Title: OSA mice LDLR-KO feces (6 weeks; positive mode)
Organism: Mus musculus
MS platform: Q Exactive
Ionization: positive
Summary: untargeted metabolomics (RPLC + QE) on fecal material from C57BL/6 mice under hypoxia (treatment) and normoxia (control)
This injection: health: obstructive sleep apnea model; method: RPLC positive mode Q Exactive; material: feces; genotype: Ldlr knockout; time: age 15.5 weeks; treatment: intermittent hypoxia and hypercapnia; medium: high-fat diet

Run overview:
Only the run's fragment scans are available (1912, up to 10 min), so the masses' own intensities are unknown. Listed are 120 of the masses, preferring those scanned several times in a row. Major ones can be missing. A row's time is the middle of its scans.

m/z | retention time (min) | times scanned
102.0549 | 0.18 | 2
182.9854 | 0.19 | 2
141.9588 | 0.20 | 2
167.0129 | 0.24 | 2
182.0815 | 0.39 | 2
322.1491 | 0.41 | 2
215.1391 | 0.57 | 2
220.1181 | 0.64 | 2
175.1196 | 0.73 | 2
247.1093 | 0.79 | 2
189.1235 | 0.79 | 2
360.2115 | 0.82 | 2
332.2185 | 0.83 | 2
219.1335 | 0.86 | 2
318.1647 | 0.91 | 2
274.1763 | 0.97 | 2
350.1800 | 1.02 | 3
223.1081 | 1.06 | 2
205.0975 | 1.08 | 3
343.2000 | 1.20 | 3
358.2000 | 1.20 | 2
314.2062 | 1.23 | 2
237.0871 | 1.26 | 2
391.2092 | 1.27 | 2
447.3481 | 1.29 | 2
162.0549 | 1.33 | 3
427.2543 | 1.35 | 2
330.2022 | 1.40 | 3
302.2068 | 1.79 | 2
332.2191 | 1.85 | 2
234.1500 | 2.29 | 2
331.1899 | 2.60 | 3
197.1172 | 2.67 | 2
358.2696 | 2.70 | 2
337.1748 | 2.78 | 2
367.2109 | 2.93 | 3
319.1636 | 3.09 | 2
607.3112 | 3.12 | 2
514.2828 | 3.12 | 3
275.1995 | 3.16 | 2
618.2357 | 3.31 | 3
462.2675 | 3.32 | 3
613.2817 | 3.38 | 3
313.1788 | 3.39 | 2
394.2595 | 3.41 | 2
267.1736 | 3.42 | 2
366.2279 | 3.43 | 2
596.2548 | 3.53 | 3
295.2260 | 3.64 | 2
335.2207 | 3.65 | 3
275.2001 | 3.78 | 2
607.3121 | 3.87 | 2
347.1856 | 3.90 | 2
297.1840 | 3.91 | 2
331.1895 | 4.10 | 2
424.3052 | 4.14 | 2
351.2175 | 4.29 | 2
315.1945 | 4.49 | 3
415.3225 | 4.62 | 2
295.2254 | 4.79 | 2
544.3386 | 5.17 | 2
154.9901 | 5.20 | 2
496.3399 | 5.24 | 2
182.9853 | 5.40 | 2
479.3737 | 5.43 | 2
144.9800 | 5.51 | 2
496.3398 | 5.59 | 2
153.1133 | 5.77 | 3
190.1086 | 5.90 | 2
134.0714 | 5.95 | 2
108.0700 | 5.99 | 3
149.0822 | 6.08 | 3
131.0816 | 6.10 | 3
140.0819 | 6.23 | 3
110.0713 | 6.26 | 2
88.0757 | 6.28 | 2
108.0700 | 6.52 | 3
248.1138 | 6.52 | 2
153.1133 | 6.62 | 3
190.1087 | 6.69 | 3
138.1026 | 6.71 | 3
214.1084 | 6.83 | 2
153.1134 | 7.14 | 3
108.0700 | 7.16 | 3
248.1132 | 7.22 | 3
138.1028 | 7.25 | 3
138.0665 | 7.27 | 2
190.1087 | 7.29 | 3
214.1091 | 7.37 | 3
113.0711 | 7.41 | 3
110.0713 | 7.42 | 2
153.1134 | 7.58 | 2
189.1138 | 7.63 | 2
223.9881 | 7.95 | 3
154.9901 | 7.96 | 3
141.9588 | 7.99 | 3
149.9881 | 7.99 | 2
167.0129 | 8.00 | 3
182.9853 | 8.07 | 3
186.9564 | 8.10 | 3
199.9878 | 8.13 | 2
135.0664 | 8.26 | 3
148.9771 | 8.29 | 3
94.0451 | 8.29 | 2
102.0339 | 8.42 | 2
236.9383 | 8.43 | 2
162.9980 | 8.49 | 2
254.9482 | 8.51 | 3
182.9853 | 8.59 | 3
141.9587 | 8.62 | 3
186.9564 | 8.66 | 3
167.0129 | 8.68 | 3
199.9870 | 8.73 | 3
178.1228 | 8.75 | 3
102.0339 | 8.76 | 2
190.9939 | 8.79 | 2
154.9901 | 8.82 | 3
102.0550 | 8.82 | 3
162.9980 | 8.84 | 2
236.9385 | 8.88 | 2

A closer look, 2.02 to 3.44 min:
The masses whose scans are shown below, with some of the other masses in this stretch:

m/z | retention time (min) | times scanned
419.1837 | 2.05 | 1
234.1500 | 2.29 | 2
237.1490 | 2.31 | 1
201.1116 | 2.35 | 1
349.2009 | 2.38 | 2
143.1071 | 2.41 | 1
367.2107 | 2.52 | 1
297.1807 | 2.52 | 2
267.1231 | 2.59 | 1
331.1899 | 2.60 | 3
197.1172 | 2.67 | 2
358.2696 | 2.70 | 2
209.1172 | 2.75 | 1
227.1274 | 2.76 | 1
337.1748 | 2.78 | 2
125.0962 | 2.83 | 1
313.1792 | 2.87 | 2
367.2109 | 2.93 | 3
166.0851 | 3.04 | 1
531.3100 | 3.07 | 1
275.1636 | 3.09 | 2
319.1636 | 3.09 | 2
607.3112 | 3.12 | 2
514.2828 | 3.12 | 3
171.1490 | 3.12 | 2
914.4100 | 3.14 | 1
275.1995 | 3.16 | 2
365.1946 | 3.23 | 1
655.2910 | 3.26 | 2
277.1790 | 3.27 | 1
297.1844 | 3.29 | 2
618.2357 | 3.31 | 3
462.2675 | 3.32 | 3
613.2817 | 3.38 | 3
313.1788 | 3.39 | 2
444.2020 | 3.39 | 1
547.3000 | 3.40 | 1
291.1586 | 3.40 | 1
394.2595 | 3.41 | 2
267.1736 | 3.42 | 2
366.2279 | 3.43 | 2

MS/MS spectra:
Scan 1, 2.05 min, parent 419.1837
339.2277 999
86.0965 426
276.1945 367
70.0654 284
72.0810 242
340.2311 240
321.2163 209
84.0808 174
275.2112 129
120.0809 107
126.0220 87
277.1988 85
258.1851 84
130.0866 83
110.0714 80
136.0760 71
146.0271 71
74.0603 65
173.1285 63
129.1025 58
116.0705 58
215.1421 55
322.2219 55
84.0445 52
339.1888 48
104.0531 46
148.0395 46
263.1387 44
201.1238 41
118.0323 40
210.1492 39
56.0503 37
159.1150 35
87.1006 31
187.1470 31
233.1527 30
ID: Mass differences fit SO3 to 339.2277. By mass alone: 120.0809 C8H10N+, 116.0705 C5H10NO2+, 86.0965 C5H12N+, 84.0808 C5H10N+, 84.0445 C4H6NO+, 74.0603 C3H8NO+, 72.0810 C4H10N+, 70.0654 C4H8N+. Possible markers: 86.0965 (leucine or isoleucine immonium), 84.0808 (lysine or pipecolate immonium), 70.0654 (proline immonium). Formula candidates: C18H31N2O7S+, score 0.10. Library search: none.

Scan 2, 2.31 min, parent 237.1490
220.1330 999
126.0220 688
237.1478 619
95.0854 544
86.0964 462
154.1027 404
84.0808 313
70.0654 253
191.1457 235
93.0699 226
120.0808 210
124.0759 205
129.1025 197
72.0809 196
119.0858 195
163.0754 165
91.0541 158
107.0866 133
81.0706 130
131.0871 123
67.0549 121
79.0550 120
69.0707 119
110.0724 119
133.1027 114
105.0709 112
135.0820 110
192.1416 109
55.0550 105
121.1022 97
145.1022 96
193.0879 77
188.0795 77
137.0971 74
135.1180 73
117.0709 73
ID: By mass alone: 145.1022 C11H13+, 137.0971 C9H13O+, 135.1180 C10H15+, 121.1022 C9H13+, 119.0858 C9H11+, 117.0709 C9H9+, 107.0866 C8H11+, 105.0709 C8H9+, 95.0854 C7H11+, 93.0699 C7H9+, 91.0541 C7H7+, 86.0964 C5H12N+, 84.0808 C5H10N+, 81.0706 C6H9+, 79.0550 C6H7+, 72.0809 C4H10N+, 70.0654 C4H8N+, 69.0707 C5H9+, 67.0549 C5H7+, 55.0550 C4H7+. Possible markers: 91.0541 (benzyl or tropylium), 86.0964 (leucine or isoleucine immonium), 84.0808 (lysine or pipecolate immonium). Formula: undetermined. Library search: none.

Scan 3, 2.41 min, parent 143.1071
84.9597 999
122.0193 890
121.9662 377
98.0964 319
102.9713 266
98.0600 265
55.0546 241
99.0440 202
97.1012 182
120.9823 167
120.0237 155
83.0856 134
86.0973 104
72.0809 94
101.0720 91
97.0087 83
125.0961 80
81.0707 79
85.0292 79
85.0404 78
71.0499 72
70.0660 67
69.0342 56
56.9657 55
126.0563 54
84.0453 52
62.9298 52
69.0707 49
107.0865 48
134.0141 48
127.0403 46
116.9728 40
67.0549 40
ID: Mass differences fit CH2O2 to 97.1012, C2H4O2 to 83.0856. By mass alone: 101.0720 C4H9N2O+, 98.0964 C6H12N+, 97.1012 C7H13+, 86.0973 C5H12N+, 85.0404 C3H5N2O+, 85.0292 C4H5O2+, 84.0453 C4H6NO+, 83.0856 C6H11+, 81.0707 C6H9+, 72.0809 C4H10N+, 71.0499 C4H7O+, 70.0660 C4H8N+, 69.0342 C4H5O+, 55.0546 C4H7+. Formula: undetermined. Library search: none.

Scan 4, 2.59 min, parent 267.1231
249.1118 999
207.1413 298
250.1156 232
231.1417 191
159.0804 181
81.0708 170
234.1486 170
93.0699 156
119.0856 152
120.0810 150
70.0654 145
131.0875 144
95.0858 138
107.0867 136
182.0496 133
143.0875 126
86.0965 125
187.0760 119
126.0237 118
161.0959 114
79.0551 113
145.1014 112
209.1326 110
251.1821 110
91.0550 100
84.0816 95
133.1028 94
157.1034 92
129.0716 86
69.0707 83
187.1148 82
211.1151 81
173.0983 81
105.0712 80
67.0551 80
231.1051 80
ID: Mass differences fit H2O to 249.1118. By mass alone: 145.1014 C11H13+, 120.0810 C8H10N+, 119.0856 C9H11+, 107.0867 C8H11+, 95.0858 C7H11+, 93.0699 C7H9+, 91.0550 C7H7+, 86.0965 C5H12N+, 84.0816 C5H10N+, 81.0708 C6H9+, 79.0551 C6H7+, 70.0654 C4H8N+, 69.0707 C5H9+, 67.0551 C5H7+. Possible markers: 120.0810 (phenylalanine immonium). Formula candidates: C15H15N4O+, score 0.31. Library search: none.

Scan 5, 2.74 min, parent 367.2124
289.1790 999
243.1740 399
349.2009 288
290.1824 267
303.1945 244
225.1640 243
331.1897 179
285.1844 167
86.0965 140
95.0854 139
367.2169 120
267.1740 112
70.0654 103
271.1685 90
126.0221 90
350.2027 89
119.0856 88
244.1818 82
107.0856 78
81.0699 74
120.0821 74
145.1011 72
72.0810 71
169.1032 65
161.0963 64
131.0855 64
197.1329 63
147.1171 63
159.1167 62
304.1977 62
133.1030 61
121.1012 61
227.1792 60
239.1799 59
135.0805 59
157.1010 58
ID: Mass differences fit H2O to 349.2009, 2 H2O to 331.1897. By mass alone: 159.1167 C12H15+, 157.1010 C12H13+, 147.1171 C11H15+, 145.1011 C11H13+, 131.0855 C10H11+, 121.1012 C9H13+, 119.0856 C9H11+, 107.0856 C8H11+, 95.0854 C7H11+, 86.0965 C5H12N+, 81.0699 C6H9+, 72.0810 C4H10N+, 70.0654 C4H8N+. Formula candidates: C21H27N4O2+, score 0.49. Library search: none.

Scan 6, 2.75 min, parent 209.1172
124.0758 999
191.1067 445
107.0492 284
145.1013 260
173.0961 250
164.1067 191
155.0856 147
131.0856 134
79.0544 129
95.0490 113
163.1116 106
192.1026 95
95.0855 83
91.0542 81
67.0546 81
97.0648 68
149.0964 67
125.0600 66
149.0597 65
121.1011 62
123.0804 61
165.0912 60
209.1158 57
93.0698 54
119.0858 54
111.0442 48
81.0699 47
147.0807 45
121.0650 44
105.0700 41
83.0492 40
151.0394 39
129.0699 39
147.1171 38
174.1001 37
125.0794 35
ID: Ion formula C12H17O3+; adduct and structure open. (p = 1.00).
Peaks:
- 67.0546 C5H7+ (loss of C7H10O3)
- 79.0544 C6H7+ (loss of C6H10O3)
- 81.0699 C6H9+ (loss of C6H8O3)
- 83.0492 C5H7O+ (loss of C7H10O2)
- 91.0542 C7H7+ (loss of C5H10O3)
- 93.0698 C7H9+ (loss of C5H8O3)
- 95.0490 C6H7O+ (loss of C6H10O2)
- 95.0855 C7H11+ (loss of C5H6O3)
- 97.0648 C6H9O+ (loss of C6H8O2)
- 105.0700 C8H9+ (loss of C4H8O3)
- 107.0492 C7H7O+ (loss of C5H10O2)
- 111.0442 C6H7O2+ (loss of C6H10O)
- 119.0858 C9H11+ (loss of C3H6O3)
- 121.0650 C8H9O+ (loss of C4H8O2)
- 121.1011 C9H13+ (loss of C3H4O3)
- 123.0804 C8H11O+ (loss of C4H6O2)
- 125.0600 C7H9O2+ (loss of C5H8O)
- 131.0856 C10H11+ (loss of C2H6O3)
- 145.1013 C11H13+ (loss of CH2O2 + H2O)
- 147.0807 C10H11O+ (loss of C2H6O2)
- 149.0597 C9H9O2+ (loss of C3H8O)
- 149.0964 C10H13O+ (loss of C2H4O2)
- 155.0856 C12H11+ (loss of 3 H2O)
- 163.1116 C11H15O+ (loss of CH2O2)
- 165.0912 C10H13O2+ (loss of C2H4O)
- 173.0961 C12H13O+ (loss of 2 H2O)
- 191.1067 C12H15O2+ (loss of H2O)
- 209.1158 C12H17O3+ (precursor)

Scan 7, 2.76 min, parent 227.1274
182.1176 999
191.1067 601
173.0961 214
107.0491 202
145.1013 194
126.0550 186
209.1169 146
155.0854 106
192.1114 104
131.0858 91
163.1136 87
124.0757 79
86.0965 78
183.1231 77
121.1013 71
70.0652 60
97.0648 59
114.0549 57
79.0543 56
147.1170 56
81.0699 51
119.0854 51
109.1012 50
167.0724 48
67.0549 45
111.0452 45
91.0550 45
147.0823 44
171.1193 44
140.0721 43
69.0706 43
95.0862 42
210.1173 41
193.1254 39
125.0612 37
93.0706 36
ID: Likely formula C12H18O4 ([M+H]+, ion C12H19O4+). (p = 0.87).
Peaks:
- 67.0549 C5H7+ (loss of C7H12O4)
- 69.0706 C5H9+ (loss of C7H10O4)
- 79.0543 C6H7+ (loss of C6H12O4)
- 81.0699 C6H9+ (loss of C6H10O4)
- 91.0550 C7H7+ (loss of C5H12O4)
- 95.0862 C7H11+ (loss of C5H8O4)
- 97.0648 C6H9O+ (loss of C6H10O3)
- 107.0491 C7H7O+ (loss of C5H12O3)
- 109.1012 C8H13+ (loss of C4H6O4)
- 111.0452 C6H7O2+ (loss of C6H12O2)
- 119.0854 C9H11+ (loss of C3H8O4)
- 121.1013 C9H13+ (loss of C3H6O4)
- 131.0858 C10H11+
- 145.1013 C11H13+
- 147.1170 C11H15+ (loss of CH4O4)
- 155.0854 C12H11+
- 173.0961 C12H13O+ (loss of 3 H2O)
- 191.1067 C12H15O2+ (loss of 2 H2O)
- 209.1169 C12H17O3+ (loss of H2O)

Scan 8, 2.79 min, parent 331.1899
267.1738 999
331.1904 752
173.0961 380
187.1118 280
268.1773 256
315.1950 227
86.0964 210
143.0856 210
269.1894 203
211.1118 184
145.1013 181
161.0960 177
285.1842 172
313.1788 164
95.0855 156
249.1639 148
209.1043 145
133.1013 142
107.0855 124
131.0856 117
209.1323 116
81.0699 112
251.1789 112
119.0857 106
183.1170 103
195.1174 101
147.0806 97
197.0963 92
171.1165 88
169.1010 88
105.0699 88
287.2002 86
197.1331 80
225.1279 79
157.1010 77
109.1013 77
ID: Mass differences fit H2O to 313.1788, CH2O2 to 285.1842, CH2O2 + H2O to 267.1738. By mass alone: 171.1165 C13H15+, 169.1010 C13H13+, 157.1010 C12H13+, 145.1013 C11H13+, 143.0856 C11H11+, 133.1013 C10H13+, 131.0856 C10H11+, 119.0857 C9H11+, 109.1013 C8H13+, 107.0855 C8H11+, 105.0699 C8H9+, 95.0855 C7H11+, 86.0964 C5H12N+, 81.0699 C6H9+. Possible markers: 86.0964 (leucine or isoleucine immonium). Formula: undetermined. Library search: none.

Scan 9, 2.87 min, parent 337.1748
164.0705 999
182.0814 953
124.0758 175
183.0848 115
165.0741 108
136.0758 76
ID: Ion formula probably C17H25N2O5+. Another ion of the same compound would help confirm this. (p = 0.72).
Peaks:
- 124.0758 C7H10NO+
- 136.0758 C8H10NO+
- 164.0705 C9H10NO2+ (loss of C8H15NO3)
- 182.0814 C9H12NO3+ (loss of C8H13NO2)

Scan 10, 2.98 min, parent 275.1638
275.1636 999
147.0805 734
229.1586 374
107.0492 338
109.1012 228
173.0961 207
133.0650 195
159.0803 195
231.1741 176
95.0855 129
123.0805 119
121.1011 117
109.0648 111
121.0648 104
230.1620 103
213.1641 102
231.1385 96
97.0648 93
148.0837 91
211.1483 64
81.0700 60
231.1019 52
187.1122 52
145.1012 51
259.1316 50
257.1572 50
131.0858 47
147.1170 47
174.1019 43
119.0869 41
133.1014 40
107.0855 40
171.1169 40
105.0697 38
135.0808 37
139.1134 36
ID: [M+H]+ of C17H22O3; best candidate, uncertain: Podocarpic acid, CC1(C(=O)O)CCCC2(C)c3cc(O)ccc3CCC12. (p = 0.54).
Peaks:
- 81.0700 C6H9+ (loss of C11H14O3)
- 95.0855 C7H11+ (loss of C10H12O3)
- 97.0648 C6H9O+ (loss of C11H14O2)
- 105.0697 C8H9+ (loss of C9H14O3)
- 107.0492 C7H7O+ (loss of C10H16O2)
- 107.0855 C8H11+ (loss of C9H12O3)
- 109.0648 C7H9O+ (loss of C10H14O2)
- 109.1012 C8H13+ (loss of C9H10O3)
- 121.0648 C8H9O+ (loss of C9H14O2)
- 121.1011 C9H13+ (loss of C8H10O3)
- 123.0805 C8H11O+ (loss of C9H12O2)
- 131.0858 C10H11+ (loss of C7H12O3)
- 133.0650 C9H9O+ (loss of C8H14O2)
- 133.1014 C10H13+ (loss of C7H10O3)
- 135.0808 C9H11O+ (loss of C8H12O2)
- 145.1012 C11H13+ (loss of C6H10O3)
- 147.0805 C10H11O+ (loss of C7H12O2)
- 147.1170 C11H15+ (loss of C6H8O3)
- 159.0803 C11H11O+ (loss of C6H12O2)
- 171.1169 C13H15+ (loss of C4H8O3)
- 173.0961 C12H13O+ (loss of C5H10O2)
- 187.1122 C13H15O+ (loss of C4H8O2)
- 211.1483 C16H19+ (loss of CH2O2 + H2O)
- 213.1641 C16H21+ (loss of CH2O3)
- 229.1586 C16H21O+ (loss of CH2O2)
- 231.1019 C14H15O3+ (loss of C3H8)
- 231.1385 C15H19O2+ (loss of C2H4O)
- 231.1741 C16H23O+ (loss of CO2)
- 259.1316 C16H19O3+ (loss of CH4)
- 275.1636 C17H23O3+ (precursor)
Possible structures for C17H22O3 [M+H]+ (probability):
- 0.54 Podocarpic acid, CC1(C(=O)O)CCCC2(C)c3cc(O)ccc3CCC12
- 0.16 13-Hydroxy-8,11,13-podocarpatrien-18-oic acid, CC1(C(=O)O)CCCC2(C)c3ccc(O)cc3CCC12
- 0.30 none of these

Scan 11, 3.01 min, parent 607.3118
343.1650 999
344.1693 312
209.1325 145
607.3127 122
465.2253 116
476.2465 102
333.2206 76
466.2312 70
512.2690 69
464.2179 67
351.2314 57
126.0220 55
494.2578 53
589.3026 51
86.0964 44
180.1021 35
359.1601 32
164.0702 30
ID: Likely formula C33H42N4O7 ([M+H]+, ion C33H43N4O7+). (p = 0.71). Likely class: Tetrapyrroles and derivatives.
Peaks:
- 86.0964 C5H12N+
- 209.1325 C16H17+
- 333.2206 C24H29O+
- 343.1650 C19H23N2O4+
- 351.2314 C24H31O2+
- 464.2179 C26H30N3O5+ (loss of C7H13NO2)
- 465.2253 C28H33O6+ (loss of C5H10N4O)
- 466.2312 C26H32N3O5+ (loss of C7H11NO2)
- 589.3026 C33H41N4O6+ (loss of H2O)
- 607.3127 C33H43N4O7+ (precursor)

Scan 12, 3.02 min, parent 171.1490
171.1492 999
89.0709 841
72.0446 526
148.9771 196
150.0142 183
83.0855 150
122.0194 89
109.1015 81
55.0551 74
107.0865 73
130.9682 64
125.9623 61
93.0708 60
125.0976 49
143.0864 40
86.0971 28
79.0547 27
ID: [M+H]+ of C9H18N2O; best candidate, uncertain: 3-Cyclohexyl-1,1-dimethylurea, CN(C)C(=O)NC1CCCCC1. (p = 0.62).
Peaks:
- 55.0551 C4H7+ (loss of C5H12N2O)
- 72.0446 C3H6NO+ (loss of C6H13N)
- 83.0855 C6H11+ (loss of C3H8N2O)
- 89.0709 C3H9N2O+ (loss of C6H10)
- 93.0708 C7H9+
- 107.0865 C8H11+
- 109.1015 C8H13+ (loss of CH6N2O)
- 171.1492 C9H19N2O+ (precursor)
Possible structures for C9H18N2O [M+H]+ (probability):
- 0.62 3-Cyclohexyl-1,1-dimethylurea, CN(C)C(=O)NC1CCCCC1
- 0.38 none of these

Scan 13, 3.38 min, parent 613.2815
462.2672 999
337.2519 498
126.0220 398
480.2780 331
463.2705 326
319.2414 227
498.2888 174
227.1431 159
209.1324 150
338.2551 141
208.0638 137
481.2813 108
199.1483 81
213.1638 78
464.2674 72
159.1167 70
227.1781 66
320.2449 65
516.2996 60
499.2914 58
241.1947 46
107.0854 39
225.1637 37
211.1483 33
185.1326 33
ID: [M+NH4]+ of C26H45NO10S2; a weak lead is 3-Sulfocholyltaurine, CC(CCC(=O)NCCS(=O)(=O)O)C1CCC2C3C(O)CC4CC(OS(=O)(=O)O)CCC4(C)C3CC(O)C12C or something close to it. (p = 0.52). Likely class: Steroids and steroid derivatives.
Peaks:
- 126.0220 C2H8NO3S+
- 159.1167 C12H15+
- 199.1483 C15H19+
- 208.0638 C7H14NO4S+
- 213.1638 C16H21+
- 227.1431 C16H19O+
- 227.1781 C17H23+
- 241.1947 C18H25+
- 462.2672 C22H40NO9+ (loss of C4H9NOS2)
- 498.2888 C23H48NO6S2+ (loss of C3HNO4)
- 516.2996 C26H46NO7S+ (loss of H3NO3S)
Possible structures for C26H45NO10S2 [M+NH4]+ (probability):
- 0.28 3-Sulfocholyltaurine, CC(CCC(=O)NCCS(=O)(=O)O)C1CCC2C3C(O)CC4CC(OS(=O)(=O)O)CCC4(C)C3CC(O)C12C
- 0.14 CC(CCC(=O)NCCS(=O)(=O)O)C1CCC2C3C(OS(=O)(=O)O)CC4CC(O)CCC4(C)C3CC(O)C12C
- 0.03 CC(CCC(=O)NCCS(=O)(=O)O)C1CCC2C3C(O)CC4CC(O)CCC4(C)C3CC(OS(=O)(=O)O)C12C (in silico)
- 0.55 none of these

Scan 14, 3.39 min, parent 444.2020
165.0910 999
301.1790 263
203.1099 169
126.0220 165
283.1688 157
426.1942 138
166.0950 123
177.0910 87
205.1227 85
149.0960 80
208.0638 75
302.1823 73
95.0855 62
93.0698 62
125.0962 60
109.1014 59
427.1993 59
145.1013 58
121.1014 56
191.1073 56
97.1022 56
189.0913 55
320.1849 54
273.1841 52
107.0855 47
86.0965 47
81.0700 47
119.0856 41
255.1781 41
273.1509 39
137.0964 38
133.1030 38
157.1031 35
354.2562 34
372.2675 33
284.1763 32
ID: Mass differences fit H2O to 426.1942. By mass alone: 145.1013 C11H13+, 121.1014 C9H13+, 109.1014 C8H13+, 97.1022 C7H13+, 95.0855 C7H11+, 93.0698 C7H9+. Formula: undetermined. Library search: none.

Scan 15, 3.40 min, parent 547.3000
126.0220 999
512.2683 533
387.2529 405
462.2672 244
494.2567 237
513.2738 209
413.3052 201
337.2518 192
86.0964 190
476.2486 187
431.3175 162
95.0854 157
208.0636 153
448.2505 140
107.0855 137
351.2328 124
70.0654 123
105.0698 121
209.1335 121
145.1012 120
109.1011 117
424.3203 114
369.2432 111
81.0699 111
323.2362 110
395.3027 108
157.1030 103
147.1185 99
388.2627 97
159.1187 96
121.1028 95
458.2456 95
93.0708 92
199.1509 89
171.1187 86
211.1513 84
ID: By mass alone: 145.1012 C11H13+, 109.1011 C8H13+, 107.0855 C8H11+, 105.0698 C8H9+, 95.0854 C7H11+, 93.0708 C7H9+, 86.0964 C5H12N+, 81.0699 C6H9+, 70.0654 C4H8N+. Possible markers: 86.0964 (leucine or isoleucine immonium). Formula: undetermined. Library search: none.

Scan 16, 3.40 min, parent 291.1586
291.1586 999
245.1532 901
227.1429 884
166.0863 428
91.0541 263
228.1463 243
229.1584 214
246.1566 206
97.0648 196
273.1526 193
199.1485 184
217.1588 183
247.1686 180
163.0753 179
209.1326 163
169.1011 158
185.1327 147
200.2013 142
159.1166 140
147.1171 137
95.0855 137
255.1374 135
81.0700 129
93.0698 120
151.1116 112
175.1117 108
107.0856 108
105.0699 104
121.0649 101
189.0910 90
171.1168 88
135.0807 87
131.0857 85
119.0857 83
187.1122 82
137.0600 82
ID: Likely formula C17H22O4 ([M+H]+, ion C17H23O4+). (p = 0.72).
Peaks:
- 81.0700 C6H9+
- 91.0541 C7H7+
- 93.0698 C7H9+ (loss of C10H14O4)
- 95.0855 C7H11+ (loss of C10H12O4)
- 97.0648 C6H9O+ (loss of C11H14O3)
- 105.0699 C8H9+ (loss of C9H14O4)
- 107.0856 C8H11+ (loss of C9H12O4)
- 119.0857 C9H11+ (loss of C8H12O4)
- 121.0649 C8H9O+ (loss of C9H14O3)
- 131.0857 C10H11+ (loss of C7H12O4)
- 135.0807 C9H11O+ (loss of C8H12O3)
- 137.0600 C8H9O2+ (loss of C9H14O2)
- 147.1171 C11H15+ (loss of C6H8O4)
- 151.1116 C10H15O+ (loss of C7H8O3)
- 159.1166 C12H15+ (loss of C5H8O4)
- 163.0753 C10H11O2+ (loss of C7H12O2)
- 169.1011 C13H13+ (loss of C4H10O4)
- 171.1168 C13H15+ (loss of C4H8O4)
- 175.1117 C12H15O+ (loss of C5H8O3)
- 185.1327 C14H17+ (loss of C3H6O4)
- 187.1122 C13H15O+ (loss of C4H8O3)
- 189.0910 C12H13O2+ (loss of C5H10O2)
- 199.1485 C15H19+ (loss of C2H4O4)
- 209.1326 C16H17+
- 217.1588 C15H21O+ (loss of C2H2O3)
- 227.1429 C16H19O+ (loss of CH2O2 + H2O)
- 229.1584 C16H21O+ (loss of CH2O3)
- 245.1532 C16H21O2+ (loss of CH2O2)
- 247.1686 C16H23O2+ (loss of CO2)
- 255.1374 C17H19O2+ (loss of 2 H2O)
- 291.1586 C17H23O4+ (precursor)

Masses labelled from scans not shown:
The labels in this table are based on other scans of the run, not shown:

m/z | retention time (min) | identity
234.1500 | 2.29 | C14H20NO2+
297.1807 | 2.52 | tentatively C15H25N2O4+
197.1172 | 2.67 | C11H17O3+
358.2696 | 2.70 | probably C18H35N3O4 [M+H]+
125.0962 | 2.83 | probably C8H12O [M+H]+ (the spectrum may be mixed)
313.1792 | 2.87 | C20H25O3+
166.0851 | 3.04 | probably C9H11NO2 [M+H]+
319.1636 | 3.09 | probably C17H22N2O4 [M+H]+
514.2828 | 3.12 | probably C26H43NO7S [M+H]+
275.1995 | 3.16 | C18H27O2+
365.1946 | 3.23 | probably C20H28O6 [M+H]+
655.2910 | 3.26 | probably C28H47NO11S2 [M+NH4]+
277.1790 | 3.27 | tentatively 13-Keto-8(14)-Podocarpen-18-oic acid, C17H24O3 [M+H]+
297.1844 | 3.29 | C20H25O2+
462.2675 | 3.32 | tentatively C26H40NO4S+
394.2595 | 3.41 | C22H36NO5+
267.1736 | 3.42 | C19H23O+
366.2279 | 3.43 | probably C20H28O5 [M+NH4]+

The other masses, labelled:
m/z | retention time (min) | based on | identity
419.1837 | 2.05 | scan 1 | unknown
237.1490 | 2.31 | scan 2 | unknown
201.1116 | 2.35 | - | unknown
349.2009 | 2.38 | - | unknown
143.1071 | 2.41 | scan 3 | unknown
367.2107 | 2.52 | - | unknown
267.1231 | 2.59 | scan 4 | unknown
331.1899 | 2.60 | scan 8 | unknown
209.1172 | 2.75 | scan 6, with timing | probably [M+H-H2O]+ of the molecule that gives 227.1274 (C12H18O4)
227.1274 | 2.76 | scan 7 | probably C12H18O4 [M+H]+
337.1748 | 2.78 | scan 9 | tentatively C17H25N2O5+
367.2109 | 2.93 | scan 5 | unknown
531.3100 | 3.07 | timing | probably [M+NH4]+ of the molecule that gives 514.2828 (C26H43NO7S)
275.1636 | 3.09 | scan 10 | tentatively Podocarpic acid, C17H22O3 [M+H]+
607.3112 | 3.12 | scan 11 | probably C33H42N4O7 [M+H]+
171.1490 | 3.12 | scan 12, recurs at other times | tentatively 3-Cyclohexyl-1,1-dimethylurea, C9H18N2O [M+H]+ (perhaps background, or a peak's tail)
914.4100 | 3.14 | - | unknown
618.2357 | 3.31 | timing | probably [M+Na]+ of the molecule that gives 613.2817 (tentatively 3-Sulfocholyltaurine or an isomer)
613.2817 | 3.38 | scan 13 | tentatively 3-Sulfocholyltaurine or an isomer, C26H45NO10S2 [M+NH4]+
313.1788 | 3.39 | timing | probably [M+H-2H2O]+ of the molecule that gives 366.2279 (C20H28O5)
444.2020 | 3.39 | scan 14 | unknown
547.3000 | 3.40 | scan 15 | unknown
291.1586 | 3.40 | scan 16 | probably C17H22O4 [M+H]+

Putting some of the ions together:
- At 2.76 min, 2 masses probably come from one molecule, C12H18O4: 227.1274 [M+H]+ and 209.1172 [M+H-H2O]+.
- At 3.12 min, 2 masses probably come from one molecule, C26H43NO7S: 514.2828 [M+H]+ and 531.3100 [M+NH4]+.
- At 3.38 min, 2 masses probably come from one molecule, tentatively 3-Sulfocholyltaurine or an isomer (C26H45NO10S2): 613.2817 [M+NH4]+ and 618.2357 [M+Na]+.
- At 3.43 min, 2 masses probably come from one molecule, C20H28O5: 366.2279 [M+NH4]+ and 313.1788 [M+H-2H2O]+.